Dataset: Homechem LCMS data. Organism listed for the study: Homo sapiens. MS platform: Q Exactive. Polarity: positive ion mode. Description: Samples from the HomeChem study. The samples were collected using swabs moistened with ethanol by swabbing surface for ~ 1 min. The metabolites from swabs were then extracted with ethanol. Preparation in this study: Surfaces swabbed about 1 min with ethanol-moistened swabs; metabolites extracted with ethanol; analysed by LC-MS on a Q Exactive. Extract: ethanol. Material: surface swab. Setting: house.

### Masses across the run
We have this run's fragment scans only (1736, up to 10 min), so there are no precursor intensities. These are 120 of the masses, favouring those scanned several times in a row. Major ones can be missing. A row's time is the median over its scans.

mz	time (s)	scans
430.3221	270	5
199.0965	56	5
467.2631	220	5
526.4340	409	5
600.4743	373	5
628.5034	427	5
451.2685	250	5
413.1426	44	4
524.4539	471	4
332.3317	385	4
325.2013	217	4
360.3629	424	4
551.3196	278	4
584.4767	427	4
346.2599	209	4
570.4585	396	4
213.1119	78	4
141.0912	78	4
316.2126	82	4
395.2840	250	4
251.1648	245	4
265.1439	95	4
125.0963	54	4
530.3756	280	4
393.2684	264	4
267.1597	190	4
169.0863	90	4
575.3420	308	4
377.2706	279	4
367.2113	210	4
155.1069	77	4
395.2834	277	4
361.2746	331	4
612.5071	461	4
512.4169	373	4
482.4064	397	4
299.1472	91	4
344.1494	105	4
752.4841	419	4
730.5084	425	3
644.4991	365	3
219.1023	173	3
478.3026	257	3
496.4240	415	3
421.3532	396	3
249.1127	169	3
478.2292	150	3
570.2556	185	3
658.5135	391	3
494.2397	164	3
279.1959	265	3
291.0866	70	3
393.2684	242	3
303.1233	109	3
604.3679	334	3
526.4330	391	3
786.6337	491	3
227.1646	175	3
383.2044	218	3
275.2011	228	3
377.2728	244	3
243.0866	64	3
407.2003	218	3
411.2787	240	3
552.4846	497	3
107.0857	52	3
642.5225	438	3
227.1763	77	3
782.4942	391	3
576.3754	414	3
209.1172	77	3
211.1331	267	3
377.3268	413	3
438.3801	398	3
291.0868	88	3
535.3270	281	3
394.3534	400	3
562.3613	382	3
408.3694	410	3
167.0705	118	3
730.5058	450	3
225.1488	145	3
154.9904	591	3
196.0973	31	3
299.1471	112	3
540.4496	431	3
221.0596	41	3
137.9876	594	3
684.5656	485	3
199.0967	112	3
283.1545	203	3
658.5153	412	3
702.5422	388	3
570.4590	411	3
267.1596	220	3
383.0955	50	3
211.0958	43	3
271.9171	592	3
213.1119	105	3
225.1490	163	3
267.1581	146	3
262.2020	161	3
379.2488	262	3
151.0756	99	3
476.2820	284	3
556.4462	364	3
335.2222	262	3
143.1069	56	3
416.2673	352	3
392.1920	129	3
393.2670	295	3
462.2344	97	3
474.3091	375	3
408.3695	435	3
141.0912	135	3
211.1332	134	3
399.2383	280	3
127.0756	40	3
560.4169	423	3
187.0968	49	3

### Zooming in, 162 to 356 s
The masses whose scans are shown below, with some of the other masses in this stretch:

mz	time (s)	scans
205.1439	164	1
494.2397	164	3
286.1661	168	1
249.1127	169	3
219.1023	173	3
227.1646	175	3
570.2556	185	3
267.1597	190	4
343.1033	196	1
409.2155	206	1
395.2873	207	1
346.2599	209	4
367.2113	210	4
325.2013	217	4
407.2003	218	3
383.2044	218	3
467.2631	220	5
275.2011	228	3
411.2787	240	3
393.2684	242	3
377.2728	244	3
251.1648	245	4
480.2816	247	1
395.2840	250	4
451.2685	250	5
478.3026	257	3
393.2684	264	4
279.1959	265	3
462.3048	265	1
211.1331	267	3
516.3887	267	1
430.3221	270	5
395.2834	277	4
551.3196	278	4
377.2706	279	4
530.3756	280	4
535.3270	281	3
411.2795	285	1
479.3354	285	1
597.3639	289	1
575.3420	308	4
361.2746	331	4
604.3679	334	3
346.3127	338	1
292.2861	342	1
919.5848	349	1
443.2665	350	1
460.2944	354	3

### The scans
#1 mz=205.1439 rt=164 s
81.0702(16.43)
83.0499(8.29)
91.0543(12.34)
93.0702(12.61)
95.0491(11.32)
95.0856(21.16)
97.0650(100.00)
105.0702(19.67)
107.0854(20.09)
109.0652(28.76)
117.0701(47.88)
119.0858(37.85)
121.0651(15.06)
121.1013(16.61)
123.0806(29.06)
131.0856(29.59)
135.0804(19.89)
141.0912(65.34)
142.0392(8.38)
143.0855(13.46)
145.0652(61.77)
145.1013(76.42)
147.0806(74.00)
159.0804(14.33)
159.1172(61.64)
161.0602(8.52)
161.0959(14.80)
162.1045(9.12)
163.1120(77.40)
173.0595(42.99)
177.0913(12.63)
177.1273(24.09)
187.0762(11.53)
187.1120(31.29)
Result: C10H21O4+; most likely C10H20O4 as [M+H]+. No structure assigned.

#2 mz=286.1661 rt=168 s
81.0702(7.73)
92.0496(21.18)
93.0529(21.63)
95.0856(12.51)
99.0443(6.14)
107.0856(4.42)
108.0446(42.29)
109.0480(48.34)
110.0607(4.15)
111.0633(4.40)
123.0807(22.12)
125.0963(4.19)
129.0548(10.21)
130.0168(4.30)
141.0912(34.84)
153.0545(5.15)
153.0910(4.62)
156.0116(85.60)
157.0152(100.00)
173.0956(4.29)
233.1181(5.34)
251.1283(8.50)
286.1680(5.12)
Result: Ion formula probably C14H24NO5+.

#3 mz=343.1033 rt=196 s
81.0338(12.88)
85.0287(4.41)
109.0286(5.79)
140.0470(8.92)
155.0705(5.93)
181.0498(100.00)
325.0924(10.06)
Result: [M+H-H2O]+ of C15H20O10; a weak lead is COc1cc(C(=O)OCC2OC(O)C(O)C(O)C2O)cc(OC)c1O or something close to it. Likely class: Tannins.
Annotated peaks: m/z 81.0338 C5H5O+; m/z 85.0287 C4H5O2+; m/z 109.0286 C6H5O2+; m/z 155.0705 C8H11O3+; m/z 181.0498 C9H9O4+; m/z 325.0924 C15H17O8+ (loss of H2O)

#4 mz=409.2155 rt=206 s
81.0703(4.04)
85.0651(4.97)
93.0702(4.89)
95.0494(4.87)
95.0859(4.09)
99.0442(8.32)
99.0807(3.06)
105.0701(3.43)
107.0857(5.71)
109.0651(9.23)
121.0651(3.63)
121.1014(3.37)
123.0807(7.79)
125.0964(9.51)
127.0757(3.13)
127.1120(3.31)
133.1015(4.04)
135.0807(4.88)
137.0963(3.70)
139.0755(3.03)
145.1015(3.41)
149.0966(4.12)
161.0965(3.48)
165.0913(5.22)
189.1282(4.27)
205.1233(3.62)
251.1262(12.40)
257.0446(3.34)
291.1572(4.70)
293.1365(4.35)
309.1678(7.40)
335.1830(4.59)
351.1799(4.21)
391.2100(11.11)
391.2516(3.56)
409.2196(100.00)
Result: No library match. No formula scored well. Fragments with one fitting formula: 149.0966 C10H13O+, 145.1015 C11H13+, 137.0963 C9H13O+, 133.1015 C10H13+, 127.1120 C8H15O+, 127.0757 C7H11O2+, 121.0651 C8H9O+, 109.0651 C7H9O+, 107.0857 C8H11+, 105.0701 C8H9+, 99.0807 C6H11O+, 99.0442 C5H7O2+, 95.0859 C7H11+, 95.0494 C6H7O+, 93.0702 C7H9+, 85.0651 C5H9O+, 81.0703 C6H9+.

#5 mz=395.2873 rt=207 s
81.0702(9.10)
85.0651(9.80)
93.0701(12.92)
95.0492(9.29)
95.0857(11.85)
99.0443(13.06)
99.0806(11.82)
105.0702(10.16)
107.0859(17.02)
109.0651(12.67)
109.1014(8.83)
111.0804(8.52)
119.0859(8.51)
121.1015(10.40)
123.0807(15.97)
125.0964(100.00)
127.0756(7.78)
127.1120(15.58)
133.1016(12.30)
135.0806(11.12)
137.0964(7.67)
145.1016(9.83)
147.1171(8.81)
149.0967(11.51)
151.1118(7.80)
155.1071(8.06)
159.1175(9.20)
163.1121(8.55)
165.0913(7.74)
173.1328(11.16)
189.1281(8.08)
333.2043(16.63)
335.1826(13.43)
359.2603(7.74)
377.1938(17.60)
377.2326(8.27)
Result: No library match. No formula scored well. Fragments with one fitting formula: 173.1328 C13H17+, 163.1121 C11H15O+, 159.1175 C12H15+, 155.1071 C9H15O2+, 149.0967 C10H13O+, 147.1171 C11H15+, 145.1016 C11H13+, 137.0964 C9H13O+, 133.1016 C10H13+, 127.1120 C8H15O+, 127.0756 C7H11O2+, 119.0859 C9H11+, 109.1014 C8H13+, 109.0651 C7H9O+, 107.0859 C8H11+, 105.0702 C8H9+, 99.0806 C6H11O+, 99.0443 C5H7O2+, 95.0857 C7H11+, 93.0701 C7H9+, 85.0651 C5H9O+, 81.0702 C6H9+.

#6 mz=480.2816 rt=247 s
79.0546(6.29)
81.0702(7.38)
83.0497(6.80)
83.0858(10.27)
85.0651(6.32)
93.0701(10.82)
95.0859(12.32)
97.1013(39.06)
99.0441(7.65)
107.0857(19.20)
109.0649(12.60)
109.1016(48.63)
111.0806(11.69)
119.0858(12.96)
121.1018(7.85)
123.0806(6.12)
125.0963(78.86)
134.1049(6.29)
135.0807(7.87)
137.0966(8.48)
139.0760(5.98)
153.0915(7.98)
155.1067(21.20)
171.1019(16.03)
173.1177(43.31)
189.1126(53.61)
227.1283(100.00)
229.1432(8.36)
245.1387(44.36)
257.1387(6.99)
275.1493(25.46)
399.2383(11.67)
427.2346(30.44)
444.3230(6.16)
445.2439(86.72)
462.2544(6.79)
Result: Ion formula probably C22H42NO10+.
Annotated peaks: m/z 79.0546 C6H7+; m/z 81.0702 C6H9+; m/z 83.0497 C5H7O+; m/z 83.0858 C6H11+; m/z 85.0651 C5H9O+; m/z 93.0701 C7H9+; m/z 95.0859 C7H11+; m/z 97.1013 C7H13+; m/z 99.0441 C5H7O2+; m/z 107.0857 C8H11+; m/z 109.0649 C7H9O+; m/z 109.1016 C8H13+; m/z 111.0806 C7H11O+; m/z 119.0858 C9H11+; m/z 137.0966 C9H13O+; m/z 139.0760 C8H11O2+; m/z 153.0915 C9H13O2+; m/z 155.1067 C9H15O2+; m/z 171.1019 C9H15O3+; m/z 173.1177 C9H17O3+; m/z 189.1126 C9H17O4+; m/z 227.1283 C12H19O4+; m/z 229.1432 C12H21O4+; m/z 245.1387 C12H21O5+; m/z 257.1387 C13H21O5+; m/z 275.1493 C13H23O6+; m/z 399.2383 C21H35O7+; m/z 427.2346 C22H35O8+ (loss of 2 H2O + NH3); m/z 445.2439 C22H37O9+ (loss of H2O + NH3)

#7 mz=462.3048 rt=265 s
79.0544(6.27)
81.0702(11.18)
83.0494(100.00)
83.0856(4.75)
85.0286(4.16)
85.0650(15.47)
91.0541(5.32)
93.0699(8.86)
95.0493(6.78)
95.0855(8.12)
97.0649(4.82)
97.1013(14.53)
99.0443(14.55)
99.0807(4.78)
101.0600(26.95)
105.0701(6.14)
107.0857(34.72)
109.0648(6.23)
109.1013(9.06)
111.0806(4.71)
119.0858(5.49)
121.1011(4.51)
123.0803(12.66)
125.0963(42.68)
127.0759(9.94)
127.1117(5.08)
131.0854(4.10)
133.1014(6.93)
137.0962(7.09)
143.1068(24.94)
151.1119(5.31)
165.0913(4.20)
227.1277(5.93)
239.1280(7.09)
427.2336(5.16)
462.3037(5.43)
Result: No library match. Ranked ion formulas (unconfirmed): C23H44NO8+ 0.24. Fragments with one fitting formula: 137.0962 C9H13O+, 133.1014 C10H13+, 127.0759 C7H11O2+, 119.0858 C9H11+, 109.1013 C8H13+, 107.0857 C8H11+, 105.0701 C8H9+, 101.0600 C5H9O2+, 99.0443 C5H7O2+, 97.1013 C7H13+, 95.0855 C7H11+, 95.0493 C6H7O+, 93.0699 C7H9+, 91.0541 C7H7+, 85.0650 C5H9O+, 83.0494 C5H7O+, 81.0702 C6H9+, 79.0544 C6H7+.

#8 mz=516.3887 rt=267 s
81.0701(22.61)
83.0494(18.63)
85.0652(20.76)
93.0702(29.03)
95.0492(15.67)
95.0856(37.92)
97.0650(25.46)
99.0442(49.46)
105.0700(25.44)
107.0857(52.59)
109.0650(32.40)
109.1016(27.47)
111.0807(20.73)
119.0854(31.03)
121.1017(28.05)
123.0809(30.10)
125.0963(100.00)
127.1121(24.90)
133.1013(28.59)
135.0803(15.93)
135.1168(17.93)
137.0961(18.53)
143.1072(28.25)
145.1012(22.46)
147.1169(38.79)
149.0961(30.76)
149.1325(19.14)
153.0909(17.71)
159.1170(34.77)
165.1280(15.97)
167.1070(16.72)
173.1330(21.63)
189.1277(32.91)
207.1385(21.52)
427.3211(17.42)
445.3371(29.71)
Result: Ion formula probably C28H54NO7+. This spectrum alone may not be enough to confirm it.
Annotated peaks: m/z 81.0701 C6H9+; m/z 83.0494 C5H7O+; m/z 85.0652 C5H9O+; m/z 93.0702 C7H9+; m/z 95.0492 C6H7O+; m/z 95.0856 C7H11+; m/z 97.0650 C6H9O+; m/z 99.0442 C5H7O2+; m/z 105.0700 C8H9+; m/z 107.0857 C8H11+; m/z 109.0650 C7H9O+; m/z 109.1016 C8H13+; m/z 111.0807 C7H11O+; m/z 119.0854 C9H11+; m/z 127.1121 C8H15O+; m/z 133.1013 C10H13+; m/z 135.1168 C10H15+; m/z 137.0961 C9H13O+; m/z 143.1072 C8H15O2+; m/z 145.1012 C11H13+; m/z 147.1169 C11H15+; m/z 149.0961 C10H13O+; m/z 149.1325 C11H17+; m/z 153.0909 C9H13O2+; m/z 159.1170 C12H15+; m/z 165.1280 C11H17O+; m/z 167.1070 C10H15O2+; m/z 173.1330 C13H17+; m/z 189.1277 C13H17O+; m/z 207.1385 C13H19O2+; m/z 427.3211 C28H43O3+

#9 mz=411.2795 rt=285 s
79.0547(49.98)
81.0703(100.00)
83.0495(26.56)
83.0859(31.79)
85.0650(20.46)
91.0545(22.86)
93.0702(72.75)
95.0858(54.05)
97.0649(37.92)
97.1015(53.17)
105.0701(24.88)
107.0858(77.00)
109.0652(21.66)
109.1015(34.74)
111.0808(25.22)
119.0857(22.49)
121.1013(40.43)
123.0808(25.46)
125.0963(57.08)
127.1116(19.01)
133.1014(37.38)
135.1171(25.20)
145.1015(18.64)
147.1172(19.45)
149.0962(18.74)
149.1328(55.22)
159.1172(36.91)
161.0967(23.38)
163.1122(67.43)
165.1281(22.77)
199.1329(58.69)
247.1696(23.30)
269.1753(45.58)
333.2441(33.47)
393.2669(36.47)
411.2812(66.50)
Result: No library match. No formula scored well. Fragments with one fitting formula: 165.1281 C11H17O+, 163.1122 C11H15O+, 159.1172 C12H15+, 149.1328 C11H17+, 147.1172 C11H15+, 145.1015 C11H13+, 135.1171 C10H15+, 133.1014 C10H13+, 119.0857 C9H11+, 111.0808 C7H11O+, 109.1015 C8H13+, 109.0652 C7H9O+, 107.0858 C8H11+, 105.0701 C8H9+, 97.1015 C7H13+, 97.0649 C6H9O+, 95.0858 C7H11+, 93.0702 C7H9+, 91.0545 C7H7+, 85.0650 C5H9O+, 83.0859 C6H11+, 83.0495 C5H7O+, 81.0703 C6H9+, 79.0547 C6H7+. Possible markers: 91.0545 (benzyl or tropylium).

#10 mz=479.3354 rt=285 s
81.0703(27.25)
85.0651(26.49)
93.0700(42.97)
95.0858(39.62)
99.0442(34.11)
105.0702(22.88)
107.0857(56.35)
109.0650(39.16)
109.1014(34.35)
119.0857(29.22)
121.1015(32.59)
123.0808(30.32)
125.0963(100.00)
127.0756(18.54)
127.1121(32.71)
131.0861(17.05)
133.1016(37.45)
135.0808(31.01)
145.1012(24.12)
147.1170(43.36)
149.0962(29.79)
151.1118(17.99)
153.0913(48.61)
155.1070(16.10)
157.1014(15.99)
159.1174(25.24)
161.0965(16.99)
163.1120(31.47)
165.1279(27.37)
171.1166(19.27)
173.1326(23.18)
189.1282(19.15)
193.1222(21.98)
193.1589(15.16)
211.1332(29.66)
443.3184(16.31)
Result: Ion formula probably C28H47O6+.
Annotated peaks: m/z 81.0703 C6H9+; m/z 85.0651 C5H9O+; m/z 93.0700 C7H9+; m/z 95.0858 C7H11+; m/z 99.0442 C5H7O2+; m/z 105.0702 C8H9+; m/z 107.0857 C8H11+; m/z 109.0650 C7H9O+; m/z 109.1014 C8H13+; m/z 119.0857 C9H11+; m/z 127.0756 C7H11O2+; m/z 127.1121 C8H15O+; m/z 131.0861 C10H11+; m/z 133.1016 C10H13+; m/z 145.1012 C11H13+; m/z 147.1170 C11H15+; m/z 149.0962 C10H13O+; m/z 151.1118 C10H15O+; m/z 153.0913 C9H13O2+; m/z 155.1070 C9H15O2+; m/z 157.1014 C12H13+; m/z 159.1174 C12H15+; m/z 161.0965 C11H13O+; m/z 163.1120 C11H15O+; m/z 165.1279 C11H17O+; m/z 171.1166 C13H15+; m/z 173.1326 C13H17+; m/z 189.1282 C13H17O+; m/z 193.1222 C12H17O2+; m/z 193.1589 C13H21O+; m/z 211.1332 C12H19O3+; m/z 443.3184 C28H43O4+ (loss of 2 H2O)

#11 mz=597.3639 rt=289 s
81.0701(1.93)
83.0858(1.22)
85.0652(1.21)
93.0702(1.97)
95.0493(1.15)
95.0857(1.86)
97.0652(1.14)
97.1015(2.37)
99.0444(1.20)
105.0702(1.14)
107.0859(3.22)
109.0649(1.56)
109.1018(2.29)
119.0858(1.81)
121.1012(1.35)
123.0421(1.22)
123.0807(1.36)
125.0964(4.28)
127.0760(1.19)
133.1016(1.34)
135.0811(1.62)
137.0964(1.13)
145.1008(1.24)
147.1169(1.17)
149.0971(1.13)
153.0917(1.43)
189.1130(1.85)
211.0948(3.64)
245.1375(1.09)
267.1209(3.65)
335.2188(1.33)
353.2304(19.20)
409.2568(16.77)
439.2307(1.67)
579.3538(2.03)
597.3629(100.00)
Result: C30H54NaO10+; most likely C30H54O10 as [M+Na]+. No structure assigned. This scan alone may not settle the call.
Annotated peaks: m/z 81.0701 C6H9+; m/z 83.0858 C6H11+; m/z 85.0652 C5H9O+; m/z 93.0702 C7H9+; m/z 95.0493 C6H7O+; m/z 95.0857 C7H11+; m/z 97.0652 C6H9O+; m/z 97.1015 C7H13+; m/z 99.0444 C5H7O2+; m/z 105.0702 C8H9+; m/z 107.0859 C8H11+; m/z 109.0649 C7H9O+; m/z 109.1018 C8H13+; m/z 119.0858 C9H11+; m/z 123.0421 C5H8NaO2+; m/z 127.0760 C7H11O2+; m/z 133.1016 C10H13+; m/z 137.0964 C9H13O+; m/z 145.1008 C11H13+; m/z 147.1169 C11H15+; m/z 149.0971 C10H13O+; m/z 153.0917 C9H13O2+; m/z 189.1130 C9H17O4+; m/z 211.0948 C9H16NaO4+; m/z 267.1209 C12H20NaO5+; m/z 335.2188 C18H32NaO4+; m/z 353.2304 C18H34NaO5+; m/z 409.2568 C21H38NaO6+; m/z 439.2307 C21H36NaO8+; m/z 579.3538 C30H52NaO9+ (loss of H2O); m/z 597.3629 precursor

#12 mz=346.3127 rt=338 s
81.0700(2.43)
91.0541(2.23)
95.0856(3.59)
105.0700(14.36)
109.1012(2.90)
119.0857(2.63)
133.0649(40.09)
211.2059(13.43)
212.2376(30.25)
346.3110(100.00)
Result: C23H40NO+; most likely C23H40NO as [M]+. No structure assigned.
Ranked candidates for C23H40NO [M]+: 18% CCCCCCCCCCCC[N+](C)(C)Cc1ccc(C(C)=O)cc1 (in silico); 82% none of these
Annotated peaks: m/z 81.0700 C6H9+; m/z 91.0541 C7H7+; m/z 95.0856 C7H11+; m/z 105.0700 C8H9+; m/z 109.1012 C8H13+; m/z 119.0857 C9H11+; m/z 133.0649 C9H9O+; m/z 211.2059 C14H27O+; m/z 212.2376 C14H30N+; m/z 346.3110 precursor

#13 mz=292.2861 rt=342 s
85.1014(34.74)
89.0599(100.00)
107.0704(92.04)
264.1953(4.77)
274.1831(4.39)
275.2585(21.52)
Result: [M+NH4]+ of C16H34O3; a weak lead is 2-(2-dodecoxyethoxy)ethanol, CCCCCCCCCCCCOCCOCCO or something close to it. Likely class: Organooxygen compounds.
Annotated peaks: m/z 85.1014 C6H13+; m/z 107.0704 C4H11O3+; m/z 275.2585 C16H35O3+ (loss of NH3)

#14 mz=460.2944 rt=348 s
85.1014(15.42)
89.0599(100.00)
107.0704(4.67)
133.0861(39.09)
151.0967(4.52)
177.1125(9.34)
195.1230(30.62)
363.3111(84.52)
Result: Likely CCCCCCCCCCCCOCCOCCOCCOCCOS(=O)(=O)O or a close isomer (C20H42O8S, [M+NH4]+). Likely class: Organic sulfuric acids and derivatives.
Annotated peaks: m/z 85.1014 C6H13+; m/z 89.0599 C4H9O2+; m/z 107.0704 C4H11O3+; m/z 133.0861 C6H13O3+; m/z 151.0967 C6H15O4+; m/z 177.1125 C8H17O4+; m/z 195.1230 C8H19O5+; m/z 363.3111 C20H43O5+ (loss of H3NO3S)

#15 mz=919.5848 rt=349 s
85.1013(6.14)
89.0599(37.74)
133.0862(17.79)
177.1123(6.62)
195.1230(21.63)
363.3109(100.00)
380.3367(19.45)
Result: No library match. No formula scored well. Fragments with one fitting formula: 133.0862 C6H13O3+, 89.0599 C4H9O2+, 85.1013 C6H13+. Possible markers: 133.0862 (polyethylene glycol unit), 89.0599 (polyethylene glycol unit).

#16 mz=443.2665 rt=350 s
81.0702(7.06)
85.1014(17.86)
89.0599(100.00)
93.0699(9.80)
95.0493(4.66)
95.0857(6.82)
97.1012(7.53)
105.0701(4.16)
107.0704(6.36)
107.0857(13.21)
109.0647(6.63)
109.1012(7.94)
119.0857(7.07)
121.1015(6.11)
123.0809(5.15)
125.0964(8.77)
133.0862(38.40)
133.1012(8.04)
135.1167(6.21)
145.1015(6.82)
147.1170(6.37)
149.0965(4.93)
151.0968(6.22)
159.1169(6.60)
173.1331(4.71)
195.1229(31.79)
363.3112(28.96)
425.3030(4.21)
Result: Comes out with scan 14, and the two masses fit one molecule, C20H42O8S, as [M+NH4]+ there and [M+H]+ here. So this ion is probably C20H43O8S+.
Ranked candidates for C20H42O8S [M+H]+: 38% CCCCCCCCCCCCOCCOCCOCCOCCOS(=O)(=O)O; 62% none of these
Annotated peaks: m/z 81.0702 C6H9+; m/z 85.1014 C6H13+; m/z 89.0599 C4H9O2+; m/z 93.0699 C7H9+; m/z 95.0493 C6H7O+; m/z 95.0857 C7H11+; m/z 97.1012 C7H13+; m/z 105.0701 C8H9+; m/z 107.0704 C4H11O3+; m/z 107.0857 C8H11+; m/z 109.0647 C7H9O+; m/z 109.1012 C8H13+; m/z 119.0857 C9H11+; m/z 133.0862 C6H13O3+; m/z 133.1012 C10H13+; m/z 135.1167 C10H15+; m/z 145.1015 C11H13+; m/z 147.1170 C11H15+; m/z 149.0965 C10H13O+; m/z 151.0968 C6H15O4+; m/z 159.1169 C12H15+; m/z 173.1331 C13H17+; m/z 195.1229 C8H19O5+; m/z 363.3112 C20H43O5+ (loss of SO3)

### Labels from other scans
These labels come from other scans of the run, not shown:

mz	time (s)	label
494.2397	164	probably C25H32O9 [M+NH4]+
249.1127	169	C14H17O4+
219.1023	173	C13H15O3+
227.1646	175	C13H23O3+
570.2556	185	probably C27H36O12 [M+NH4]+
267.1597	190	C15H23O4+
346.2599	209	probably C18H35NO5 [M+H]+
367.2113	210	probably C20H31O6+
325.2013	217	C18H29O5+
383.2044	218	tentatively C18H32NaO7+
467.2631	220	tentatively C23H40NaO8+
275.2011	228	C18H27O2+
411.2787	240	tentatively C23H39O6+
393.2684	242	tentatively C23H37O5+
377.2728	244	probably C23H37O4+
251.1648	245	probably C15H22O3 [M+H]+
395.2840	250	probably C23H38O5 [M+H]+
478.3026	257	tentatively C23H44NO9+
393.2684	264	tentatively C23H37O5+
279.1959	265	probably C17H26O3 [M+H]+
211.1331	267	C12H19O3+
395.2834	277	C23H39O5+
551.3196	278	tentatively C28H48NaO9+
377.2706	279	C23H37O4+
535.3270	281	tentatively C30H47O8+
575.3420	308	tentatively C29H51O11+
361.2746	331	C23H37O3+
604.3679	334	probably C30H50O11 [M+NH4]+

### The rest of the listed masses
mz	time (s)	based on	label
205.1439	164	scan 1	probably C10H20O4 [M+H]+
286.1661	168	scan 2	tentatively C14H24NO5+
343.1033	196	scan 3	tentatively COc1cc(C(=O)OCC2OC(O)C(O)C(O)C2O)cc(OC)c1O or an isomer, C15H20O10 [M+H-H2O]+
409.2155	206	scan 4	unknown
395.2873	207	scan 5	unknown
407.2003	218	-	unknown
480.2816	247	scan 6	tentatively C22H42NO10+
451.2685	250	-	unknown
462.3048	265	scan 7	unknown
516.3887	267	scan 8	tentatively C28H54NO7+
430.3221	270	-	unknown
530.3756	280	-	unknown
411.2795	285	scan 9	unknown
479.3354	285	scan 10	tentatively C28H47O6+
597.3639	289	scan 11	probably C30H54O10 [M+Na]+
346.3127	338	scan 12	probably C23H40NO [M]+
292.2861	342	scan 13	tentatively 2-(2-dodecoxyethoxy)ethanol or an isomer, C16H34O3 [M+NH4]+, usually a lab contaminant
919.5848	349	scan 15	unknown
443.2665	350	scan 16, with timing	probably [M+H]+ of the molecule that gives 460.2944 (likely CCCCCCCCCCCCOCCOCCOCCOCCOS(=O)(=O)O or an isomer), usually a lab contaminant
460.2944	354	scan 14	likely CCCCCCCCCCCCOCCOCCOCCOCCOS(=O)(=O)O or an isomer, C20H42O8S [M+NH4]+, usually a lab contaminant

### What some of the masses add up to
- At 354 s, 2 masses probably come from one molecule, likely CCCCCCCCCCCCOCCOCCOCCOCCOS(=O)(=O)O or an isomer (C20H42O8S), usually a lab contaminant: 460.2944 [M+NH4]+ and 443.2665 [M+H]+.